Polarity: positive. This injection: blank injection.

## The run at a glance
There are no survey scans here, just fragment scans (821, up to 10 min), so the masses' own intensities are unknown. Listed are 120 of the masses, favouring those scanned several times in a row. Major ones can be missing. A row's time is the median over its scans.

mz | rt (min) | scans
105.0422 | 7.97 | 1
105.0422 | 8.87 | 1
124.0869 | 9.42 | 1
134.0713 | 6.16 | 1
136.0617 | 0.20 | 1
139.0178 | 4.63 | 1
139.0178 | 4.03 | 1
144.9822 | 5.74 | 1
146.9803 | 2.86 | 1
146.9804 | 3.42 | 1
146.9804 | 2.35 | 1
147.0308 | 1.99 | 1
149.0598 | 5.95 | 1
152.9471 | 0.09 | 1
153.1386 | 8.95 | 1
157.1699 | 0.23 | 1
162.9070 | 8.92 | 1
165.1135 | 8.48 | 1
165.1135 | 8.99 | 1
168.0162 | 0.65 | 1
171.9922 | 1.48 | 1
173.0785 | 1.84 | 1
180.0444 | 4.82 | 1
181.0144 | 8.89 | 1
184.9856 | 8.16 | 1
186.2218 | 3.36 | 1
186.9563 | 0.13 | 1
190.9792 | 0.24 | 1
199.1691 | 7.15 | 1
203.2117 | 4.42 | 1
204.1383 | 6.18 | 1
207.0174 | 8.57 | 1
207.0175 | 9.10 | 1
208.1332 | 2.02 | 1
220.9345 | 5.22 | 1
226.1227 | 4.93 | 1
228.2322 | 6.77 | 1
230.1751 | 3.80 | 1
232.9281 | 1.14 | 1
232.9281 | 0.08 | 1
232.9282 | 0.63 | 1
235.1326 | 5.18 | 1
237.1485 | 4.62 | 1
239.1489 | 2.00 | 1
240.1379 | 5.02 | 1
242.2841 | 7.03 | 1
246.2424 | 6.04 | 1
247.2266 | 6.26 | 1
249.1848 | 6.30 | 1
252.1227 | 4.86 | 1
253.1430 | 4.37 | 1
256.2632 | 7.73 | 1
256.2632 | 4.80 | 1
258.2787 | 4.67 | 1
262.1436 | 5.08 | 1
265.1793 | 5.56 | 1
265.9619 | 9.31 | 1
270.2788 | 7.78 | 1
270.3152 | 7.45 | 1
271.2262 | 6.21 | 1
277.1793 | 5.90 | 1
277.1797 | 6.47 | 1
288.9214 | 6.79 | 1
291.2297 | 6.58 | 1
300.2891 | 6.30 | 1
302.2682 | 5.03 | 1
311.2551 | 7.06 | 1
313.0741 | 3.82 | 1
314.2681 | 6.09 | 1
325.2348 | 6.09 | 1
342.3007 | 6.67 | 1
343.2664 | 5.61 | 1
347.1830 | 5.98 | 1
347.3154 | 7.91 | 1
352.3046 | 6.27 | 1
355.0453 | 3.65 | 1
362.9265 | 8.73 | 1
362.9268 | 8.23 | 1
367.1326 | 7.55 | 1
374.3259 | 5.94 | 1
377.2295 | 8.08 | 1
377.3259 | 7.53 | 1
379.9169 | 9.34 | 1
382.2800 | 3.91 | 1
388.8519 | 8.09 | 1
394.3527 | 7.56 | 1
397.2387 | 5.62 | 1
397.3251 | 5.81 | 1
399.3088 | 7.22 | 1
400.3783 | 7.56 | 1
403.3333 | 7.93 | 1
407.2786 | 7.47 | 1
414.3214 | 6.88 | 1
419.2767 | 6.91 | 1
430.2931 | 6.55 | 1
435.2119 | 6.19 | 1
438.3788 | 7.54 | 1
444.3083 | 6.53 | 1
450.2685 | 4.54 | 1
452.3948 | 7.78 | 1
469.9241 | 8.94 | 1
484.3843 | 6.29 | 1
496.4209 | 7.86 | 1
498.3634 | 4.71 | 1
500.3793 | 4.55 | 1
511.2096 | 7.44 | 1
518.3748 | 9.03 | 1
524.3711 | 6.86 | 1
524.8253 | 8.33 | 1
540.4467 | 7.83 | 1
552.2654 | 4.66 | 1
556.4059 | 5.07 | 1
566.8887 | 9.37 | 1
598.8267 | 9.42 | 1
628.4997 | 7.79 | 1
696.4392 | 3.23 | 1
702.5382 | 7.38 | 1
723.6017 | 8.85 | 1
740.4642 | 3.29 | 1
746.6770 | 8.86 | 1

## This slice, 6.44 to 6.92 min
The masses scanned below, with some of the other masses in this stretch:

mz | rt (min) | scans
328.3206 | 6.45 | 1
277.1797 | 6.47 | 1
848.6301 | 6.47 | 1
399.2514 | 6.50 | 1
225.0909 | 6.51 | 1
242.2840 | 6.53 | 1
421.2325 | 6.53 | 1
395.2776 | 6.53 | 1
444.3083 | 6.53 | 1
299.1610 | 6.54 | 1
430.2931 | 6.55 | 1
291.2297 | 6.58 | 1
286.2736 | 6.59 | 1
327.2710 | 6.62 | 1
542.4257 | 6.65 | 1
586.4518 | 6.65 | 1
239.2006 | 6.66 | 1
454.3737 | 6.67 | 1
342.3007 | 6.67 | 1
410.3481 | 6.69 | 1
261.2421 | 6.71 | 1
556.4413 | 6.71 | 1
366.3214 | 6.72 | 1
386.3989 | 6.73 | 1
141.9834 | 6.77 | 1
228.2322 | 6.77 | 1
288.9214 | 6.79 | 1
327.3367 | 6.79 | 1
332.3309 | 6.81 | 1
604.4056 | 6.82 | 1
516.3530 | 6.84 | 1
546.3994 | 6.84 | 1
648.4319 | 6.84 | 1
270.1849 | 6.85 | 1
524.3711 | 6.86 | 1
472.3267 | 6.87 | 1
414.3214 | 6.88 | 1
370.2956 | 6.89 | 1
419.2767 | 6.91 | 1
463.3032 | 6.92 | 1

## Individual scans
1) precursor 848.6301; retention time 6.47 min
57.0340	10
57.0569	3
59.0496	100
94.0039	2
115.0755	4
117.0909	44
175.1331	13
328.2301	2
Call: Likely CC(O)COC(C)COC(C)COC(C)COC(C)COC(C)COC(C)COC(C)COC(C)COC(C)COC(C)COC(C)COC(C)COC(C)CO (C42H86O15, [M+NH4]+). Confidence 0.80.
Annotated peaks: 57.0340 C3H5O+ | 59.0496 C3H7O+ | 117.0909 C6H13O2+ | 175.1331 C9H19O3+
Possible structures for C42H86O15 [M+NH4]+ (probability): CC(O)COC(C)COC(C)COC(C)COC(C)COC(C)COC(C)COC(C)COC(C)COC(C)COC(C)COC(C)COC(C)COC(C)CO (80%) | other (20%)

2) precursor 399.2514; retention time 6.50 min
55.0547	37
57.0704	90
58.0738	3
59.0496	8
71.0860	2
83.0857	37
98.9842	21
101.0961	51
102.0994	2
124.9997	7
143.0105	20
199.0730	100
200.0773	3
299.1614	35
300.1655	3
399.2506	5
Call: The ion is C18H40O7P+. Confidence 1.00. Class: Organic phosphoric acids and derivatives.
Annotated peaks: 55.0547 C4H7+ | 57.0704 C4H9+ | 59.0496 C3H7O+ | 83.0857 C6H11+ | 98.9842 H4O4P+ | 101.0961 C6H13O+ | 124.9997 C2H6O4P+ | 143.0105 C2H8O5P+ | 199.0730 C6H16O5P+ | 299.1614 C12H28O6P+ | 399.2506 C18H40O7P+ (precursor)

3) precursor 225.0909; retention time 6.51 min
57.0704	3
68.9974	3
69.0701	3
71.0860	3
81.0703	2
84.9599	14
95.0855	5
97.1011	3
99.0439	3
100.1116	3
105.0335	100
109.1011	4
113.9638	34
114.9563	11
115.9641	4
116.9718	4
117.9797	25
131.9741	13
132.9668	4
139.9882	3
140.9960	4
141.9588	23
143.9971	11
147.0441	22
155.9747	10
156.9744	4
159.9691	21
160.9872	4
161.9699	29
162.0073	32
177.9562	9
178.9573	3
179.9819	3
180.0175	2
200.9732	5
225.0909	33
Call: Tentatively Dibenzoylmethane, O=C(CC(=O)c1ccccc1)c1ccccc1 (C15H12O2, [M+H]+). Some main peaks are unassigned, so the spectrum may be mixed.

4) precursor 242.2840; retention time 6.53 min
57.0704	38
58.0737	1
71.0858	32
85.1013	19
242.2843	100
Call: The ion is C16H36N+. Confidence 1.00.
Annotated peaks: 57.0704 C4H9+ | 71.0858 C5H11+ | 85.1013 C6H13+ | 242.2843 C16H36N+ (precursor)

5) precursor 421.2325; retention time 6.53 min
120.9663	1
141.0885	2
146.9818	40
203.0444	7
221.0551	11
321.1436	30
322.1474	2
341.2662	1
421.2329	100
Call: C18H39NaO7P+; most likely C18H39O7P as [M+Na]+. No structure assigned. Confidence 1.00.
Annotated peaks: 141.0885 C6H14NaO2+ | 146.9818 C2H5NaO4P+ | 203.0444 C6H13NaO4P+ | 221.0551 C6H15NaO5P+ | 321.1436 C12H27NaO6P+ | 421.2329 C18H39NaO7P+ (precursor)
Possible structures for C18H39O7P [M+Na]+ (probability): Tri(butoxyethyl)phosphate, CCCCOCCOP(=O)(OCCOCCCC)OCCOCCCC (17%) | other (83%)

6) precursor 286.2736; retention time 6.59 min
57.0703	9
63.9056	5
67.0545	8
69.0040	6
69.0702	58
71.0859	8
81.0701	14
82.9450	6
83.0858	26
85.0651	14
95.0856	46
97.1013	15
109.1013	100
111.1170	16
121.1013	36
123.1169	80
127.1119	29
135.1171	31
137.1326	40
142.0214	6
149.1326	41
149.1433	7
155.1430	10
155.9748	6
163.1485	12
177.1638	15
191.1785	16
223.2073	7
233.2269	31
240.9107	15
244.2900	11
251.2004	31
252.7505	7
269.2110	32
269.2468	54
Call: C17H36NO2+; most likely C17H32O2 as [M+NH4]+. No structure assigned. Confidence 0.94.
Annotated peaks: 57.0703 C4H9+ | 67.0545 C5H7+ | 69.0702 C5H9+ | 71.0859 C5H11+ | 81.0701 C6H9+ | 83.0858 C6H11+ | 85.0651 C5H9O+ | 95.0856 C7H11+ | 97.1013 C7H13+ | 109.1013 C8H13+ | 111.1170 C8H15+ | 121.1013 C9H13+ | 123.1169 C9H15+ | 127.1119 C8H15O+ | 135.1171 C10H15+ | 137.1326 C10H17+ | 149.1326 C11H17+ | 155.1430 C10H19O+ | 191.1785 C14H23+ | 223.2073 C15H27O+ | 233.2269 C17H29+ (2 H2O + NH3 lost) | 269.2468 C17H33O2+ (NH3 lost)

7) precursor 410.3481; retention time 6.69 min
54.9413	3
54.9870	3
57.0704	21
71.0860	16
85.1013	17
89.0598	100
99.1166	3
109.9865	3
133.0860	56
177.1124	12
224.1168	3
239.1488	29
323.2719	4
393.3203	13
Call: C21H48NO6+; most likely C21H44O6 as [M+NH4]+. No structure assigned. Confidence 0.99.
Annotated peaks: 57.0704 C4H9+ | 71.0860 C5H11+ | 85.1013 C6H13+ | 239.1488 C10H23O6+ | 393.3203 C21H45O6+ (NH3 lost)
Possible structures for C21H44O6 [M+NH4]+ (probability): 2-[2-[2-[2-(2-undecoxyethoxy)ethoxy]ethoxy]ethoxy]ethanol, CCCCCCCCCCCOCCOCCOCCOCCOCCO (56%) | CC(C)CCCCCCCCOCCOCCOCCOCCOCCO (6%) | CCCCCCCC(C)CCOCCOCCOCCOCCOCCO (5%) | CCC(C)CCCCCCCOCCOCCOCCOCCOCCO (5%) | other (28%)

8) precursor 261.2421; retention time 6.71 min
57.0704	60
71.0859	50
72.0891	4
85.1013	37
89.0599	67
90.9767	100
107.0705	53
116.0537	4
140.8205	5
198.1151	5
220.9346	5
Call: The ion is C15H33O3+. Confidence 1.00.
Annotated peaks: 57.0704 C4H9+ | 71.0859 C5H11+ | 85.1013 C6H13+ | 107.0705 C4H11O3+

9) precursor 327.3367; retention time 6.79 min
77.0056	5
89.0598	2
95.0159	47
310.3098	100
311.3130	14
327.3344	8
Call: Tentatively palmitoylputrescine, CCCCCCCCCCCCCCCC(=O)NCCCCN or a related isomer (C20H42N2O, [M+H]+). Confidence 0.53.
Annotated peaks: 310.3098 C20H40NO+ (NH3 lost) | 327.3344 C20H43N2O+ (precursor)

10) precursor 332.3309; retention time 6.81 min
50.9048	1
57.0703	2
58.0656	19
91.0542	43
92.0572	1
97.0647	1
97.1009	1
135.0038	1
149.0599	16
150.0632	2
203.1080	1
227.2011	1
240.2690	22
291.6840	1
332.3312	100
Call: [M]+ of C23H42N: Benzyl-dimethyl-tetradecylammonium, CCCCCCCCCCCCCC[N+](C)(C)Cc1ccccc1, or an isomer much like it. Confidence 0.94. Class: Benzene and substituted derivatives.
Annotated peaks: 58.0656 C3H8N+ | 91.0542 C7H7+ | 240.2690 C16H34N+ (C7H8 lost) | 332.3312 C23H42N+ (precursor)

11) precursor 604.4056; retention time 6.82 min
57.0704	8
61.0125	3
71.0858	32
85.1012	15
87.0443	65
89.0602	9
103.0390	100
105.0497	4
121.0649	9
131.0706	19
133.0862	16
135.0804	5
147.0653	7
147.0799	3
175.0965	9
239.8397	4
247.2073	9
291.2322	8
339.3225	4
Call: C31H58NO10+; most likely C31H54O10 as [M+NH4]+. No structure assigned. Confidence 0.97. Class: Phenol ethers.
Annotated peaks: 57.0704 C4H9+ | 71.0858 C5H11+ | 85.1012 C6H13+ | 87.0443 C4H7O2+ | 89.0602 C4H9O2+ | 103.0390 C4H7O3+ | 121.0649 C8H9O+ | 131.0706 C6H11O3+ | 133.0862 C6H13O3+ | 135.0804 C9H11O+ | 147.0653 C6H11O4+ | 175.0965 C8H15O4+ | 247.2073 C17H27O+ | 291.2322 C19H31O2+
Possible structures for C31H54O10 [M+NH4]+ (probability): CCCCCCCCCc1ccc(OCCOCCOCCOCCOCCOCCOCCOCC(=O)O)cc1 (50%) | CCC(C)CCC(CC)c1ccc(OCCOCCOCCOCCOCCOCCOCCOCC(=O)O)cc1 (7%) | other (43%)

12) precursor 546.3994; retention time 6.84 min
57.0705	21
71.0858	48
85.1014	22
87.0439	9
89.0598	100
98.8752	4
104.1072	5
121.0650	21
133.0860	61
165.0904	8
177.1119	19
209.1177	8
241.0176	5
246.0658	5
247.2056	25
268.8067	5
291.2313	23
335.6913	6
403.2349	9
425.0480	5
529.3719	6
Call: Tentatively CCCCCCCCCc1ccc(OCCOCCOCCOCCOCCOCCOCCO)cc1 or a related isomer (C29H52O8, [M+NH4]+). Confidence 0.53.
Annotated peaks: 57.0705 C4H9+ | 71.0858 C5H11+ | 85.1014 C6H13+ | 87.0439 C4H7O2+ | 121.0650 C8H9O+ | 165.0904 C10H13O2+ | 209.1177 C12H17O3+ | 247.2056 C17H27O+ | 291.2313 C19H31O2+ | 403.2349 C20H35O8+ | 529.3719 C29H53O8+ (NH3 lost)
Possible structures for C29H52O8 [M+NH4]+ (probability): CCCCCCCCCc1ccc(OCCOCCOCCOCCOCCOCCOCCO)cc1 (31%) | CCCCCCC(C)(C)c1ccc(OCCOCCOCCOCCOCCOCCOCCO)cc1 (6%) | CCC(C)CCC(CC)c1ccc(OCCOCCOCCOCCOCCOCCOCCO)cc1 (5%) | CC(C)CCCCCCc1ccc(OCCOCCOCCOCCOCCOCCOCCO)cc1 (3%) | other (55%)

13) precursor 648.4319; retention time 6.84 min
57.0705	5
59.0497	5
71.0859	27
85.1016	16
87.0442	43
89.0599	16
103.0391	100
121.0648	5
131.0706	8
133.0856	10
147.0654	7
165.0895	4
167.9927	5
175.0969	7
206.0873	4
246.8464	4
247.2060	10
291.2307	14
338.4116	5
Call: C33H62NO11+; most likely C33H58O11 as [M+NH4]+. No structure assigned. Confidence 0.98.
Annotated peaks: 57.0705 C4H9+ | 59.0497 C3H7O+ | 71.0859 C5H11+ | 85.1016 C6H13+ | 87.0442 C4H7O2+ | 89.0599 C4H9O2+ | 103.0391 C4H7O3+ | 121.0648 C8H9O+ | 131.0706 C6H11O3+ | 133.0856 C6H13O3+ | 147.0654 C6H11O4+ | 175.0969 C8H15O4+ | 247.2060 C17H27O+ | 291.2307 C19H31O2+
Possible structures for C33H58O11 [M+NH4]+ (probability): CCCCCCCCCc1ccc(OCCOCCOCCOCCOCCOCCOCCOCCOCC(=O)O)cc1 (in silico) (11%) | CCC(C)CCC(CC)c1ccc(OCCOCCOCCOCCOCCOCCOCCOCCOCC(=O)O)cc1 (5%) | other (84%)

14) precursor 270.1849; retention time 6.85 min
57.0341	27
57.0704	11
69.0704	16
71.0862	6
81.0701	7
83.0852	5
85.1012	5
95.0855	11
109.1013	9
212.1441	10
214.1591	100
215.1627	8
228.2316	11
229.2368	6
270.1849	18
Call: C18H24NO+; most likely C18H23NO as [M+H]+. No structure assigned. Confidence 0.98.
Annotated peaks: 57.0341 C3H5O+ | 57.0704 C4H9+ | 69.0704 C5H9+ | 71.0862 C5H11+ | 81.0701 C6H9+ | 83.0852 C6H11+ | 85.1012 C6H13+ | 95.0855 C7H11+ | 109.1013 C8H13+ | 212.1441 C15H18N+ (C3H6O lost) | 214.1591 C15H20N+ (C3H4O lost) | 270.1849 C18H24NO+ (precursor)

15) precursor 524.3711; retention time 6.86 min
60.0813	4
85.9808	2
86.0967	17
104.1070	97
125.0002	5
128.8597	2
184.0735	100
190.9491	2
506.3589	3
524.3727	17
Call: Level 3: LPC 18:0 | C26H54NO7P | [M+H]+. Branching and the place of the chain on the backbone are not determined.
Annotated peaks: 60.0813 C3H10N+ | 86.0967 C5H12N+ | 104.1070 C5H14NO+ | 125.0002 C2H6O4P+ | 184.0735 C5H15NO4P+ | 524.3727 C26H55NO7P+ (precursor)

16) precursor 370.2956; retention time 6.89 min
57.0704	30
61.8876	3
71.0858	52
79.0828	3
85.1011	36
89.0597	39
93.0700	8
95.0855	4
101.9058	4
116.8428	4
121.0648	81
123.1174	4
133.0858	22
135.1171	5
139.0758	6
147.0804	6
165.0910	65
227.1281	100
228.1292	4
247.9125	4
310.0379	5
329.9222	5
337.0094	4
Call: C21H40NO4+; most likely C21H36O4 as [M+NH4]+. No structure assigned. Confidence 0.96.
Annotated peaks: 57.0704 C4H9+ | 71.0858 C5H11+ | 85.1011 C6H13+ | 93.0700 C7H9+ | 95.0855 C7H11+ | 121.0648 C8H9O+ | 123.1174 C9H15+ | 135.1171 C10H15+ | 139.0758 C8H11O2+ | 147.0804 C10H11O+ | 165.0910 C10H13O2+ | 227.1281 C12H19O4+
Possible structures for C21H36O4 [M+NH4]+ (probability): CCCCCCC(C)(C)c1ccc(OCCOCCOCCO)cc1 (29%) | other (71%)

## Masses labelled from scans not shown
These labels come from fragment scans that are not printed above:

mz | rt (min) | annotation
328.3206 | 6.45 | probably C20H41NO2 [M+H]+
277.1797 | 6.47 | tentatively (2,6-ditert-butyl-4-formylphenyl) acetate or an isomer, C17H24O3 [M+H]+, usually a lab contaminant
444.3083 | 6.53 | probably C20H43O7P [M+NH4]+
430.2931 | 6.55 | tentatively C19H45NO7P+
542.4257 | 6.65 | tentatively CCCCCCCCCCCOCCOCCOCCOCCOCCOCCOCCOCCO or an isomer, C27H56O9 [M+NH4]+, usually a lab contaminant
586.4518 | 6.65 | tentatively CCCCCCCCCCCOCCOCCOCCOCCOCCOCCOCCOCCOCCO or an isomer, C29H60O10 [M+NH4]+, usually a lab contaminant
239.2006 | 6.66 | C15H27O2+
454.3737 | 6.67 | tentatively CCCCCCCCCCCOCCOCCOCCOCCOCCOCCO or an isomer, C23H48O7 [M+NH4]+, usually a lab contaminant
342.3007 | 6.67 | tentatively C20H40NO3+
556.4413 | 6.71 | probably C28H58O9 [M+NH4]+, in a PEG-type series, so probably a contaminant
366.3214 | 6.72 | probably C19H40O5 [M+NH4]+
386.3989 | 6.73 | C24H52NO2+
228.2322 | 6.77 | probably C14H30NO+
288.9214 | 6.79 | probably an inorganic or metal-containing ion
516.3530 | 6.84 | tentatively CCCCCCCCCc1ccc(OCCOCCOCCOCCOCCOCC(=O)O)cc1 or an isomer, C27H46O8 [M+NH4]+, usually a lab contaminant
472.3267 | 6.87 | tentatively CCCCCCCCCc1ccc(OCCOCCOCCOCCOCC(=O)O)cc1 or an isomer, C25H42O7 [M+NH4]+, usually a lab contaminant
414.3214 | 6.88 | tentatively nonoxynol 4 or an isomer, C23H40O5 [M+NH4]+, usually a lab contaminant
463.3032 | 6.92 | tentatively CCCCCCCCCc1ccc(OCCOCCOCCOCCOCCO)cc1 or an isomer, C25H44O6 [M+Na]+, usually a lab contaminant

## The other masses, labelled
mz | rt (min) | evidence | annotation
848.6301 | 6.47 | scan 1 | likely CC(O)COC(C)COC(C)COC(C)COC(C)COC(C)COC(C)COC(C)COC(C)COC(C)COC(C)COC(C)COC(C)COC(C)CO, C42H86O15 [M+NH4]+, usually a lab contaminant
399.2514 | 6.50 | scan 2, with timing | probably [M+H]+ of the molecule that gives 421.2325 (C18H39O7P)
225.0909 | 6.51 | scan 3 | tentatively Dibenzoylmethane, C15H12O2 [M+H]+ (the spectrum may be mixed)
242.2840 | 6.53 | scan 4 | C16H36N+
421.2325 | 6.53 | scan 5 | probably C18H39O7P [M+Na]+
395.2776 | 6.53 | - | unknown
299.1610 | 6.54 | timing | probably [M+Na]+ of the molecule that gives 277.1797 (tentatively (2,6-ditert-butyl-4-formylphenyl) acetate or an isomer), usually a lab contaminant
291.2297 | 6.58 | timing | probably [M+Na]+ of the molecule that gives 286.2736 (C17H32O2)
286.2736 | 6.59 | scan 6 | probably C17H32O2 [M+NH4]+
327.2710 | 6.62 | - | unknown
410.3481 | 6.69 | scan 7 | probably C21H44O6 [M+NH4]+
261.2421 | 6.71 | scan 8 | C15H33O3+
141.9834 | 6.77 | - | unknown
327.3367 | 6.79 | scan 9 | tentatively palmitoylputrescine or an isomer, C20H42N2O [M+H]+
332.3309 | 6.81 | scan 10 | Benzyl-dimethyl-tetradecylammonium or an isomer, C23H42N [M]+, usually a lab contaminant
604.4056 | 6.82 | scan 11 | probably C31H54O10 [M+NH4]+
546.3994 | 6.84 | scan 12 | tentatively CCCCCCCCCc1ccc(OCCOCCOCCOCCOCCOCCOCCO)cc1 or an isomer, C29H52O8 [M+NH4]+, usually a lab contaminant
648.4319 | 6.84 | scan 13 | probably C33H58O11 [M+NH4]+
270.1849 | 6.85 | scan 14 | probably C18H23NO [M+H]+
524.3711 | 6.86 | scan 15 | LPC 18:0, C26H54NO7P [M+H]+
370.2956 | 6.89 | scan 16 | probably C21H36O4 [M+NH4]+
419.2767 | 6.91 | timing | probably [M+Na]+ of the molecule that gives 414.3214 (tentatively nonoxynol 4 or an isomer), usually a lab contaminant

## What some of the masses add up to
- At 6.47 min, 2 masses probably come from one molecule, tentatively (2,6-ditert-butyl-4-formylphenyl) acetate or an isomer (C17H24O3), usually a lab contaminant: 277.1797 [M+H]+ and 299.1610 [M+Na]+.
- At 6.53 min, 2 masses probably come from one molecule, C18H39O7P: 421.2325 [M+Na]+ and 399.2514 [M+H]+.
- At 6.59 min, 2 masses probably come from one molecule, C17H32O2: 286.2736 [M+NH4]+ and 291.2297 [M+Na]+.
- At 6.88 min, 2 masses probably come from one molecule, tentatively nonoxynol 4 or an isomer (C23H40O5), usually a lab contaminant: 414.3214 [M+NH4]+ and 419.2767 [M+Na]+.